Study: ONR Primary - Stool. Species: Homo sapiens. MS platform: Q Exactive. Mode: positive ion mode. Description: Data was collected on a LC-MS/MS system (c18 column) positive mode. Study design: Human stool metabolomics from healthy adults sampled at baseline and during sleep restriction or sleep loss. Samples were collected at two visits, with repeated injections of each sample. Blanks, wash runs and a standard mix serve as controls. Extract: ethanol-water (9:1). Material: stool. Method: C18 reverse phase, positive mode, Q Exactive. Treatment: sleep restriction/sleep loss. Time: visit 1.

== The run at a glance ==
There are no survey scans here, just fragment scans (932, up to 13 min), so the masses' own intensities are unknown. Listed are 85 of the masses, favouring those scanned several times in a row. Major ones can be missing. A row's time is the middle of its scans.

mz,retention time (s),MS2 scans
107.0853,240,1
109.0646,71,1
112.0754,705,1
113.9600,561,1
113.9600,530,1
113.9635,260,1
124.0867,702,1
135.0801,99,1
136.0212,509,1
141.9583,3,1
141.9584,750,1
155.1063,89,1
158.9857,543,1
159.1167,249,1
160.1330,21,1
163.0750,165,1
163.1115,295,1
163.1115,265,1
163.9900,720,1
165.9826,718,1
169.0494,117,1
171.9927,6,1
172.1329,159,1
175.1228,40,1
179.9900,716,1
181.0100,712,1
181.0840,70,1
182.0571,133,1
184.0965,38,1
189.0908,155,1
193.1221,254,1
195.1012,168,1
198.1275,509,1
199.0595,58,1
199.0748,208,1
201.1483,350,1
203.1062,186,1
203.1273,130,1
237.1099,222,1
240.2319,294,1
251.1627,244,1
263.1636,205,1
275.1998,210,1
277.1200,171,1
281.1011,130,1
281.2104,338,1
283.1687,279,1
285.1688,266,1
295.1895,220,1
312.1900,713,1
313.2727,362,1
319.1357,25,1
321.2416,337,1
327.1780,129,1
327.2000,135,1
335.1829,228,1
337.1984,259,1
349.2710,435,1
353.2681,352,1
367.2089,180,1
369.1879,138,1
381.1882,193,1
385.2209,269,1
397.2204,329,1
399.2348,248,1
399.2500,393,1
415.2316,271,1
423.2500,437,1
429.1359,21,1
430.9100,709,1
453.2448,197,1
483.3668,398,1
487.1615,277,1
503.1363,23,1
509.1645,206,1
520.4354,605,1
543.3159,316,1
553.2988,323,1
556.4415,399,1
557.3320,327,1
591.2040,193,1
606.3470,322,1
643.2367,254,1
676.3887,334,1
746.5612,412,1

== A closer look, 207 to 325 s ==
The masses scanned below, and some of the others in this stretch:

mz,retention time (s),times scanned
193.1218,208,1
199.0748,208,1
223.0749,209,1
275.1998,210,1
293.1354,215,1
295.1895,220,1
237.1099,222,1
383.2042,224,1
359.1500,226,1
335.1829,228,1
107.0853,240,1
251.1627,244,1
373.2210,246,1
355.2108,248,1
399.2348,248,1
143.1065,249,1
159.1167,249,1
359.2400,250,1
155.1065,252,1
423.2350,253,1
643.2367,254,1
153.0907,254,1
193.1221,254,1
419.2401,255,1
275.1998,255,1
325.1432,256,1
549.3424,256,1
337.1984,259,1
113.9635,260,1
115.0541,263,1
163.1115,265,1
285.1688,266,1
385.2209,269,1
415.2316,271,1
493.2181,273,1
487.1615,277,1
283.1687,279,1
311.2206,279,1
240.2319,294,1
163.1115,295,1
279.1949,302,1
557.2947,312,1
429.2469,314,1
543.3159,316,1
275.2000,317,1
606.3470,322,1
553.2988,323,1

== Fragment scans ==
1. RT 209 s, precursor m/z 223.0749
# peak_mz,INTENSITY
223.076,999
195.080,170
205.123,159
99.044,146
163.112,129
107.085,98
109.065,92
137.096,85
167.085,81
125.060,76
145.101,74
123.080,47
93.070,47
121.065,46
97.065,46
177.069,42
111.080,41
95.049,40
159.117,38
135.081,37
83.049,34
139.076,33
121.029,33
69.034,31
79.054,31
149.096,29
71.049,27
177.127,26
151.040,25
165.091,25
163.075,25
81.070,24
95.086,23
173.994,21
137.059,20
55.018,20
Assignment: Likely formula C15H10O2 ([M+H]+, ion C15H11O2+).

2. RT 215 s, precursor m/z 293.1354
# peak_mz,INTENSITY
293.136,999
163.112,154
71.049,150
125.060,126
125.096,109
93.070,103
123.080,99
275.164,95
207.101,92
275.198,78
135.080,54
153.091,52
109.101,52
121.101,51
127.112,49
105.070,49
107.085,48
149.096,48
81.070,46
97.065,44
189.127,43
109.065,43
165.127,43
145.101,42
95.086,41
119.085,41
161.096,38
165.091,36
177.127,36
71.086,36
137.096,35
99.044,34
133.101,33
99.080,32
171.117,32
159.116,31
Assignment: The ion is C14H22NaO5+. Another ion of the same compound would help confirm this.
Peak assignments:
- 293.136 precursor
- 207.101 C12H15O3+
- 189.127 C13H17O+
- 177.127 C12H17O+
- 171.117 C13H15+
- 165.127 C11H17O+
- 165.091 C10H13O2+
- 163.112 C11H15O+
- 161.096 C11H13O+
- 159.116 C12H15+
- 153.091 C9H13O2+
- 149.096 C10H13O+
- 145.101 C11H13+
- 137.096 C9H13O+
- 135.080 C9H11O+
- 133.101 C10H13+
- 127.112 C8H15O+
- 125.096 C8H13O+
- 125.060 C7H9O2+
- 123.080 C8H11O+
- 121.101 C9H13+
- 119.085 C9H11+
- 109.101 C8H13+
- 109.065 C7H9O+
- 107.085 C8H11+
- 105.070 C8H9+
- 99.080 C6H11O+
- 99.044 C5H7O2+
- 97.065 C6H9O+
- 95.086 C7H11+
- 93.070 C7H9+
- 81.070 C6H9+
- 71.086 C5H11+
- 71.049 C4H7O+

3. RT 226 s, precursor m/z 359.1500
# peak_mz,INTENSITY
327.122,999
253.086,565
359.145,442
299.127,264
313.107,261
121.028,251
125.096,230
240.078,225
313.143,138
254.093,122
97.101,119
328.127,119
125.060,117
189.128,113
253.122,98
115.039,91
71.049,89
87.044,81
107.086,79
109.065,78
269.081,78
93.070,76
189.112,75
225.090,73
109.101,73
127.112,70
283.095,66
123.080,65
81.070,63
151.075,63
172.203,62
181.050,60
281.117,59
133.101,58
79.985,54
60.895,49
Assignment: The ion is C20H23O6+.
Peak assignments:
- 359.145 precursor
- 327.122 C19H19O5+ (CH4O lost)
- 313.143 C19H21O4+ (CH2O2 lost)
- 313.107 C18H17O5+ (C2H6O lost)
- 299.127 C18H19O4+ (C2H4O2 lost)
- 281.117 C18H17O3+ (C2H6O3 lost)
- 269.081 C16H13O4+ (C4H10O2 lost)
- 254.093 C16H14O3+•
- 253.122 C17H17O2+
- 253.086 C16H13O3+
- 240.078 C15H12O3+•
- 225.090 C15H13O2+
- 189.128 C13H17O+
- 189.112 C9H17O4+
- 181.050 C9H9O4+
- 151.075 C9H11O2+
- 133.101 C10H13+
- 127.112 C8H15O+
- 125.096 C8H13O+
- 125.060 C7H9O2+
- 123.080 C8H11O+
- 121.028 C7H5O2+
- 115.039 C5H7O3+
- 109.101 C8H13+
- 109.065 C7H9O+
- 107.086 C8H11+
- 97.101 C7H13+
- 93.070 C7H9+
- 87.044 C4H7O2+
- 81.070 C6H9+
- 71.049 C4H7O+

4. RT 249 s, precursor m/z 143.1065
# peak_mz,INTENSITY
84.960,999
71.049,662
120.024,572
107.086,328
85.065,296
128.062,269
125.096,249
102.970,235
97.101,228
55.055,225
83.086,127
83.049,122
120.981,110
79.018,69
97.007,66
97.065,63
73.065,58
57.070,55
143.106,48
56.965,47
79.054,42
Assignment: The ion is C8H15O2+.
Peak assignments:
- 143.106 precursor
- 125.096 C8H13O+ (H2O lost)
- 107.086 C8H11+ (2 H2O lost)
- 97.101 C7H13+ (CH2O2 lost)
- 97.065 C6H9O+ (C2H6O lost)
- 85.065 C5H9O+ (C3H6O lost)
- 83.086 C6H11+ (C2H4O2 lost)
- 83.049 C5H7O+ (C3H8O lost)
- 79.054 C6H7+
- 73.065 C4H9O+ (C4H6O lost)
- 71.049 C4H7O+ (C4H8O lost)
- 57.070 C4H9+ (C4H6O2 lost)
- 55.055 C4H7+ (C4H8O2 lost)

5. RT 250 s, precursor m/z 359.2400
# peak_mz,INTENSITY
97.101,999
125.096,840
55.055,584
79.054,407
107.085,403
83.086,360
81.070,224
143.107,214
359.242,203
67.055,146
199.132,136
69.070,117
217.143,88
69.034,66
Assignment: By mass alone: 143.107 C8H15O2+, 125.096 C8H13O+, 107.085 C8H11+, 97.101 C7H13+, 83.086 C6H11+, 81.070 C6H9+, 79.054 C6H7+, 69.070 C5H9+, 69.034 C4H5O+, 67.055 C5H7+, 55.055 C4H7+. Tentative formulas, best first: C17H36NaO6+, score 0.14. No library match.

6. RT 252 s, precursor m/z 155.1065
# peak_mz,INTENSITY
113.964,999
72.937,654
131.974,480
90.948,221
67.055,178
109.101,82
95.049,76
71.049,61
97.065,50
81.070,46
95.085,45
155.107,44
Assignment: Likely formula C9H14O2 ([M+H]+, ion C9H15O2+). Some main peaks are unassigned, so the spectrum may be mixed.

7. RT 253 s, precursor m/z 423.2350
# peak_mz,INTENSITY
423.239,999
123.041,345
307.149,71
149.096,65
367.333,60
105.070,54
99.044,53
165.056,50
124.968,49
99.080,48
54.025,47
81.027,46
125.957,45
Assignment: By mass alone: 149.096 C10H13O+, 105.070 C8H9+, 99.044 C5H7O2+. Formula: undetermined. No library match.

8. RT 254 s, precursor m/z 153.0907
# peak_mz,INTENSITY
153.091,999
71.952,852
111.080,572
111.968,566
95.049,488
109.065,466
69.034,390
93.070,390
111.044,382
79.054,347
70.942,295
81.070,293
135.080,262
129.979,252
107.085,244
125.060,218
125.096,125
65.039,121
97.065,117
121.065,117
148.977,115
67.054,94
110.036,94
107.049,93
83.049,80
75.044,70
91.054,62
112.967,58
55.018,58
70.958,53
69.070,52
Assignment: The ion is C9H13O2+.
Peak assignments:
- 153.091 precursor
- 135.080 C9H11O+ (H2O lost)
- 125.096 C8H13O+ (CO lost)
- 125.060 C7H9O2+ (C2H4 lost)
- 121.065 C8H9O+ (CH4O lost)
- 111.080 C7H11O+ (C2H2O lost)
- 111.044 C6H7O2+ (C3H6 lost)
- 110.036 C6H6O2+•
- 109.065 C7H9O+ (C2H4O lost)
- 107.085 C8H11+ (CH2O2 lost)
- 107.049 C7H7O+ (C2H6O lost)
- 97.065 C6H9O+ (C3H4O lost)
- 95.049 C6H7O+ (C3H6O lost)
- 93.070 C7H9+ (C2H4O2 lost)
- 91.054 C7H7+ (C2H6O2 lost)
- 83.049 C5H7O+ (C4H6O lost)
- 81.070 C6H9+ (C3H4O2 lost)
- 79.054 C6H7+ (C3H6O2 lost)
- 75.044 C3H7O2+ (C6H6 lost)
- 69.070 C5H9+ (C4H4O2 lost)
- 69.034 C4H5O+ (C5H8O lost)
- 67.054 C5H7+ (C4H6O2 lost)
- 65.039 C5H5+ (C4H8O2 lost)
- 55.018 C3H3O+ (C6H10O lost)

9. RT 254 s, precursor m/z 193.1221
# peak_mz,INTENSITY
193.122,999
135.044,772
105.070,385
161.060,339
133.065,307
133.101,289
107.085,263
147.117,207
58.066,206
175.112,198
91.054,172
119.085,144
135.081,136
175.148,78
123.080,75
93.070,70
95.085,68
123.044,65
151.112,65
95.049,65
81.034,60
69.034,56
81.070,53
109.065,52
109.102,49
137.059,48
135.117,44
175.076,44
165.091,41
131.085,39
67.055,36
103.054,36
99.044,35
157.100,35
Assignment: Likely formula C12H16O2 ([M+H]+, ion C12H17O2+).
Peak assignments:
- 193.122 precursor
- 175.112 C12H15O+ (H2O lost)
- 165.091 C10H13O2+ (C2H4 lost)
- 157.100 C12H13+ (2 H2O lost)
- 151.112 C10H15O+ (C2H2O lost)
- 147.117 C11H15+ (CH2O2 lost)
- 137.059 C8H9O2+ (C4H8 lost)
- 135.117 C10H15+ (C2H2O2 lost)
- 135.081 C9H11O+ (C3H6O lost)
- 135.044 C8H7O2+ (C4H10 lost)
- 133.101 C10H13+ (C2H4O2 lost)
- 133.065 C9H9O+ (C3H8O lost)
- 131.085 C10H11+ (C2H6O2 lost)
- 123.080 C8H11O+ (C4H6O lost)
- 123.044 C7H7O2+ (C5H10 lost)
- 119.085 C9H11+ (C3H6O2 lost)
- 109.102 C8H13+ (C4H4O2 lost)
- 109.065 C7H9O+ (C5H8O lost)
- 107.085 C8H11+ (C4H6O2 lost)
- 105.070 C8H9+ (C4H8O2 lost)
- 103.054 C8H7+ (C4H10O2 lost)
- 99.044 C5H7O2+ (C7H10 lost)
- 95.085 C7H11+ (C5H6O2 lost)
- 95.049 C6H7O+ (C6H10O lost)
- 93.070 C7H9+
- 91.054 C7H7+
- 81.070 C6H9+
- 81.034 C5H5O+
- 69.034 C4H5O+
- 67.055 C5H7+

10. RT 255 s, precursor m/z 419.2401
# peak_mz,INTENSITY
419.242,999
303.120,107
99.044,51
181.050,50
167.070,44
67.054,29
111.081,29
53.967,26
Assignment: Tentative composition C22H36NaO6+.
Peak assignments:
- 419.242 precursor
- 303.120 C15H20NaO5+
- 181.050 C9H9O4+
- 167.070 C9H11O3+
- 111.081 C7H11O+
- 99.044 C5H7O2+
- 67.054 C5H7+

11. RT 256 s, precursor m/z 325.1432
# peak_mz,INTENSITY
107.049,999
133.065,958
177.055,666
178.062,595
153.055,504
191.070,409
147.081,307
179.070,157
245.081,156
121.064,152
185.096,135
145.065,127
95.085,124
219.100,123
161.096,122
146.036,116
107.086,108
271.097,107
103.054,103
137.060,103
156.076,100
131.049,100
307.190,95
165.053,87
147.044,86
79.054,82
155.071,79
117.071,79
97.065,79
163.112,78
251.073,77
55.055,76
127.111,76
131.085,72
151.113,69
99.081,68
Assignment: Tentative formulas, best first: C20H21O4+, score 0.89. If C20H21O4+: assigned product ions: 245.081 C14H13O4+, 219.100 C13H15O3+, 191.070 C11H11O3+, 185.096 C13H13O+, 179.070 C10H11O3+, 177.055 C10H9O3+, 163.112 C11H15O+, 161.096 C11H13O+, 153.055 C8H9O3+, 151.113 C10H15O+, 147.081 C10H11O+, 147.044 C9H7O2+, 145.065 C10H9O+, 137.060 C8H9O2+, 133.065 C9H9O+, 131.085 C10H11+, 131.049 C9H7O+, 127.111 C8H15O+, 121.064 C8H9O+, 117.071 C9H9+, 107.086 C8H11+, 107.049 C7H7O+, 103.054 C8H7+, 99.081 C6H11O+, 97.065 C6H9O+, 95.085 C7H11+, 79.054 C6H7+, 55.055 C4H7+. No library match.

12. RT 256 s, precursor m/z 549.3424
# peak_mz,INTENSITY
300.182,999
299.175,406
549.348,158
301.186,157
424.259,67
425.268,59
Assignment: Likely formula C32H44N4O4 ([M+H]+, ion C32H45N4O4+). Class: Tetrapyrroles and derivatives. This scan alone may not settle the call.
Peak assignments:
- 549.348 precursor
- 425.268 C27H37O4+
- 424.259 C25H34N3O3+
- 300.182 C18H24N2O2+•
- 299.175 C18H23N2O2+

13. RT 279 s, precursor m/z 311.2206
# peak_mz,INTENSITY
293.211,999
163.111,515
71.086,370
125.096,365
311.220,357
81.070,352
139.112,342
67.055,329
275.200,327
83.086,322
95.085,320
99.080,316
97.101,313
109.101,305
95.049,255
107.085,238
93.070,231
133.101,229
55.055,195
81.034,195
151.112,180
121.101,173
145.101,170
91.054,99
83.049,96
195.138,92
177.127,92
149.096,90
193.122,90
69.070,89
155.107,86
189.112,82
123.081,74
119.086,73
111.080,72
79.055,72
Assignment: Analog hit: FA 18:3;O | [M+H]+ | delta +15.9949 | +O. (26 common, 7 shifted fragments) Ion C18H31O4+, neutral C18H30O4. The formula is firmer than the structure.
Peak assignments:
- 311.220 precursor
- 293.211 C18H29O3+ (H2O lost)
- 275.200 C18H27O2+ (2 H2O lost)
- 195.138 C12H19O2+
- 177.127 C12H17O+
- 163.111 C11H15O+
- 151.112 C10H15O+
- 149.096 C10H13O+
- 139.112 C9H15O+
- 133.101 C10H13+
- 125.096 C8H13O+
- 123.081 C8H11O+
- 121.101 C9H13+
- 119.086 C9H11+
- 111.080 C7H11O+
- 109.101 C8H13+
- 107.085 C8H11+
- 99.080 C6H11O+
- 97.101 C7H13+
- 95.085 C7H11+
- 95.049 C6H7O+
- 93.070 C7H9+
- 91.054 C7H7+
- 83.086 C6H11+
- 83.049 C5H7O+
- 81.070 C6H9+
- 81.034 C5H5O+
- 79.055 C6H7+
- 71.086 C5H11+
- 69.070 C5H9+
- 67.055 C5H7+
- 55.055 C4H7+

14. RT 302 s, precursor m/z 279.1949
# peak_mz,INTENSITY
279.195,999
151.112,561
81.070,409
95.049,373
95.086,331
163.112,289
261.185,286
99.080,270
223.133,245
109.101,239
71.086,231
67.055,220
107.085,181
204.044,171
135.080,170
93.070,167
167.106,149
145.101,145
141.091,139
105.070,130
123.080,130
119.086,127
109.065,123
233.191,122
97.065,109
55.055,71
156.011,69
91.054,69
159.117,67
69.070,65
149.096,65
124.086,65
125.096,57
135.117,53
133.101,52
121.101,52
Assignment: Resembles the [M+H-H2O]+ spectrum of FA 18:3;O2 (m/z 293.2111); the precursor differs by -CH2. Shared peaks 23, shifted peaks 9. Ion formula C17H27O3+. The scaffold is a hypothesis.
Peak assignments:
- 279.195 precursor
- 261.185 C17H25O2+ (H2O lost)
- 223.133 C13H19O3+ (C4H8 lost)
- 163.112 C11H15O+
- 159.117 C12H15+
- 151.112 C10H15O+
- 149.096 C10H13O+
- 145.101 C11H13+
- 135.117 C10H15+
- 135.080 C9H11O+
- 133.101 C10H13+
- 125.096 C8H13O+
- 123.080 C8H11O+
- 121.101 C9H13+
- 119.086 C9H11+
- 109.101 C8H13+
- 109.065 C7H9O+
- 107.085 C8H11+
- 105.070 C8H9+
- 99.080 C6H11O+
- 97.065 C6H9O+
- 95.086 C7H11+
- 95.049 C6H7O+
- 93.070 C7H9+
- 91.054 C7H7+
- 81.070 C6H9+
- 71.086 C5H11+
- 69.070 C5H9+
- 67.055 C5H7+
- 55.055 C4H7+

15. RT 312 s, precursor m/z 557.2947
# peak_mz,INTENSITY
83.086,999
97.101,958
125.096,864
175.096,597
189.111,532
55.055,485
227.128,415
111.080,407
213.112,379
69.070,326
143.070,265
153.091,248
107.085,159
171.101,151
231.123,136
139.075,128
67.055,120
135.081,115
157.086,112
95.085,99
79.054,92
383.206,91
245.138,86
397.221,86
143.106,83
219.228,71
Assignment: The ion is C28H45O11+.
Peak assignments:
- 397.221 C21H33O7+
- 383.206 C20H31O7+
- 245.138 C12H21O5+
- 231.123 C11H19O5+
- 227.128 C12H19O4+
- 213.112 C11H17O4+
- 189.111 C9H17O4+
- 175.096 C8H15O4+
- 171.101 C9H15O3+
- 157.086 C8H13O3+
- 153.091 C9H13O2+
- 143.106 C8H15O2+
- 143.070 C7H11O3+
- 139.075 C8H11O2+
- 135.081 C9H11O+
- 125.096 C8H13O+
- 111.080 C7H11O+
- 107.085 C8H11+
- 97.101 C7H13+
- 95.085 C7H11+
- 83.086 C6H11+
- 79.054 C6H7+
- 69.070 C5H9+
- 67.055 C5H7+
- 55.055 C4H7+

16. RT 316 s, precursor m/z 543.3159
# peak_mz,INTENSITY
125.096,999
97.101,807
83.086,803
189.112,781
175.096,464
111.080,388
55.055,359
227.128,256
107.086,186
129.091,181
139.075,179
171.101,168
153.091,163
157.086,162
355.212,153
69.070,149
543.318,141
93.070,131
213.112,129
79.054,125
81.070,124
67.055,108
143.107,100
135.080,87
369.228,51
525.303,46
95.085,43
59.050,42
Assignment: Tentative composition C28H47O10+.
Peak assignments:
- 543.318 precursor
- 369.228 C20H33O6+
- 355.212 C19H31O6+
- 227.128 C12H19O4+
- 213.112 C11H17O4+
- 189.112 C9H17O4+
- 175.096 C8H15O4+
- 171.101 C9H15O3+
- 157.086 C8H13O3+
- 153.091 C9H13O2+
- 143.107 C8H15O2+
- 139.075 C8H11O2+
- 135.080 C9H11O+
- 129.091 C7H13O2+
- 125.096 C8H13O+
- 111.080 C7H11O+
- 107.086 C8H11+
- 97.101 C7H13+
- 95.085 C7H11+
- 93.070 C7H9+
- 83.086 C6H11+
- 81.070 C6H9+
- 79.054 C6H7+
- 69.070 C5H9+
- 67.055 C5H7+
- 59.050 C3H7O+
- 55.055 C4H7+

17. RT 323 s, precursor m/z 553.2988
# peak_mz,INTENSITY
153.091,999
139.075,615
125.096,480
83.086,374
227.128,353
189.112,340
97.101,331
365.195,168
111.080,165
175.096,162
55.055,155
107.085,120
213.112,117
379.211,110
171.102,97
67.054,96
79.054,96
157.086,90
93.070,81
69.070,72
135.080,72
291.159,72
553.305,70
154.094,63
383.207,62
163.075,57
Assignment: Tentative composition C29H45O10+. Another ion of the same compound would help confirm this.
Peak assignments:
- 553.305 precursor
- 383.207 C20H31O7+
- 379.211 C21H31O6+
- 365.195 C20H29O6+
- 291.159 C17H23O4+
- 227.128 C12H19O4+
- 213.112 C11H17O4+
- 189.112 C9H17O4+
- 175.096 C8H15O4+
- 171.102 C9H15O3+
- 163.075 C10H11O2+
- 157.086 C8H13O3+
- 153.091 C9H13O2+
- 139.075 C8H11O2+
- 135.080 C9H11O+
- 125.096 C8H13O+
- 111.080 C7H11O+
- 107.085 C8H11+
- 97.101 C7H13+
- 93.070 C7H9+
- 83.086 C6H11+
- 79.054 C6H7+
- 69.070 C5H9+
- 67.054 C5H7+
- 55.055 C4H7+

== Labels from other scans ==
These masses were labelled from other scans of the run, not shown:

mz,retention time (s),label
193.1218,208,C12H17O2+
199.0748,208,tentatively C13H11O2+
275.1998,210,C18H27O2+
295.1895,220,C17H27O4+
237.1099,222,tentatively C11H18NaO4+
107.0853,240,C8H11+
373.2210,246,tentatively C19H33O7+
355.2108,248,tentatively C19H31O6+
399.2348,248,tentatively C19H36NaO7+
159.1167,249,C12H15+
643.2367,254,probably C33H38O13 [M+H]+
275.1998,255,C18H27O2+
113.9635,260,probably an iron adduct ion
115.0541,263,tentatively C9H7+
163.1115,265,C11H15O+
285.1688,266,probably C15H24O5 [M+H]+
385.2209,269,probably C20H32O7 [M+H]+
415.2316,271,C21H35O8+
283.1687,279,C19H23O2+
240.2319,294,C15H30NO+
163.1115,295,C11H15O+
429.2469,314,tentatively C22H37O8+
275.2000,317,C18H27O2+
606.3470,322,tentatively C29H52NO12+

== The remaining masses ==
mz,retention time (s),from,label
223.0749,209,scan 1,probably C15H10O2 [M+H]+
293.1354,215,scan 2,probably C14H22NaO5+
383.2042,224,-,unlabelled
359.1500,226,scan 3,C20H23O6+
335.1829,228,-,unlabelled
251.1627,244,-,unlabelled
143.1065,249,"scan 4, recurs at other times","C8H15O2+ (perhaps background, or a peak's tail)"
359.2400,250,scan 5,unlabelled
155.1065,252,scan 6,probably C9H14O2 [M+H]+ (the spectrum may be mixed)
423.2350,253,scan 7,unlabelled
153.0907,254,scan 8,C9H13O2+
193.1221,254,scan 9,probably C12H16O2 [M+H]+
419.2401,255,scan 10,tentatively C22H36NaO6+
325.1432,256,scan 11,unlabelled
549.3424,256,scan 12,probably C32H44N4O4 [M+H]+
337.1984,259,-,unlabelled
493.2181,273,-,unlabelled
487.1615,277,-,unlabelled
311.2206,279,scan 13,probably C18H30O4 [M+H]+
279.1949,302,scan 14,C17H27O3+
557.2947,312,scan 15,C28H45O11+
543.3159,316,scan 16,tentatively C28H47O10+
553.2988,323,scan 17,tentatively C29H45O10+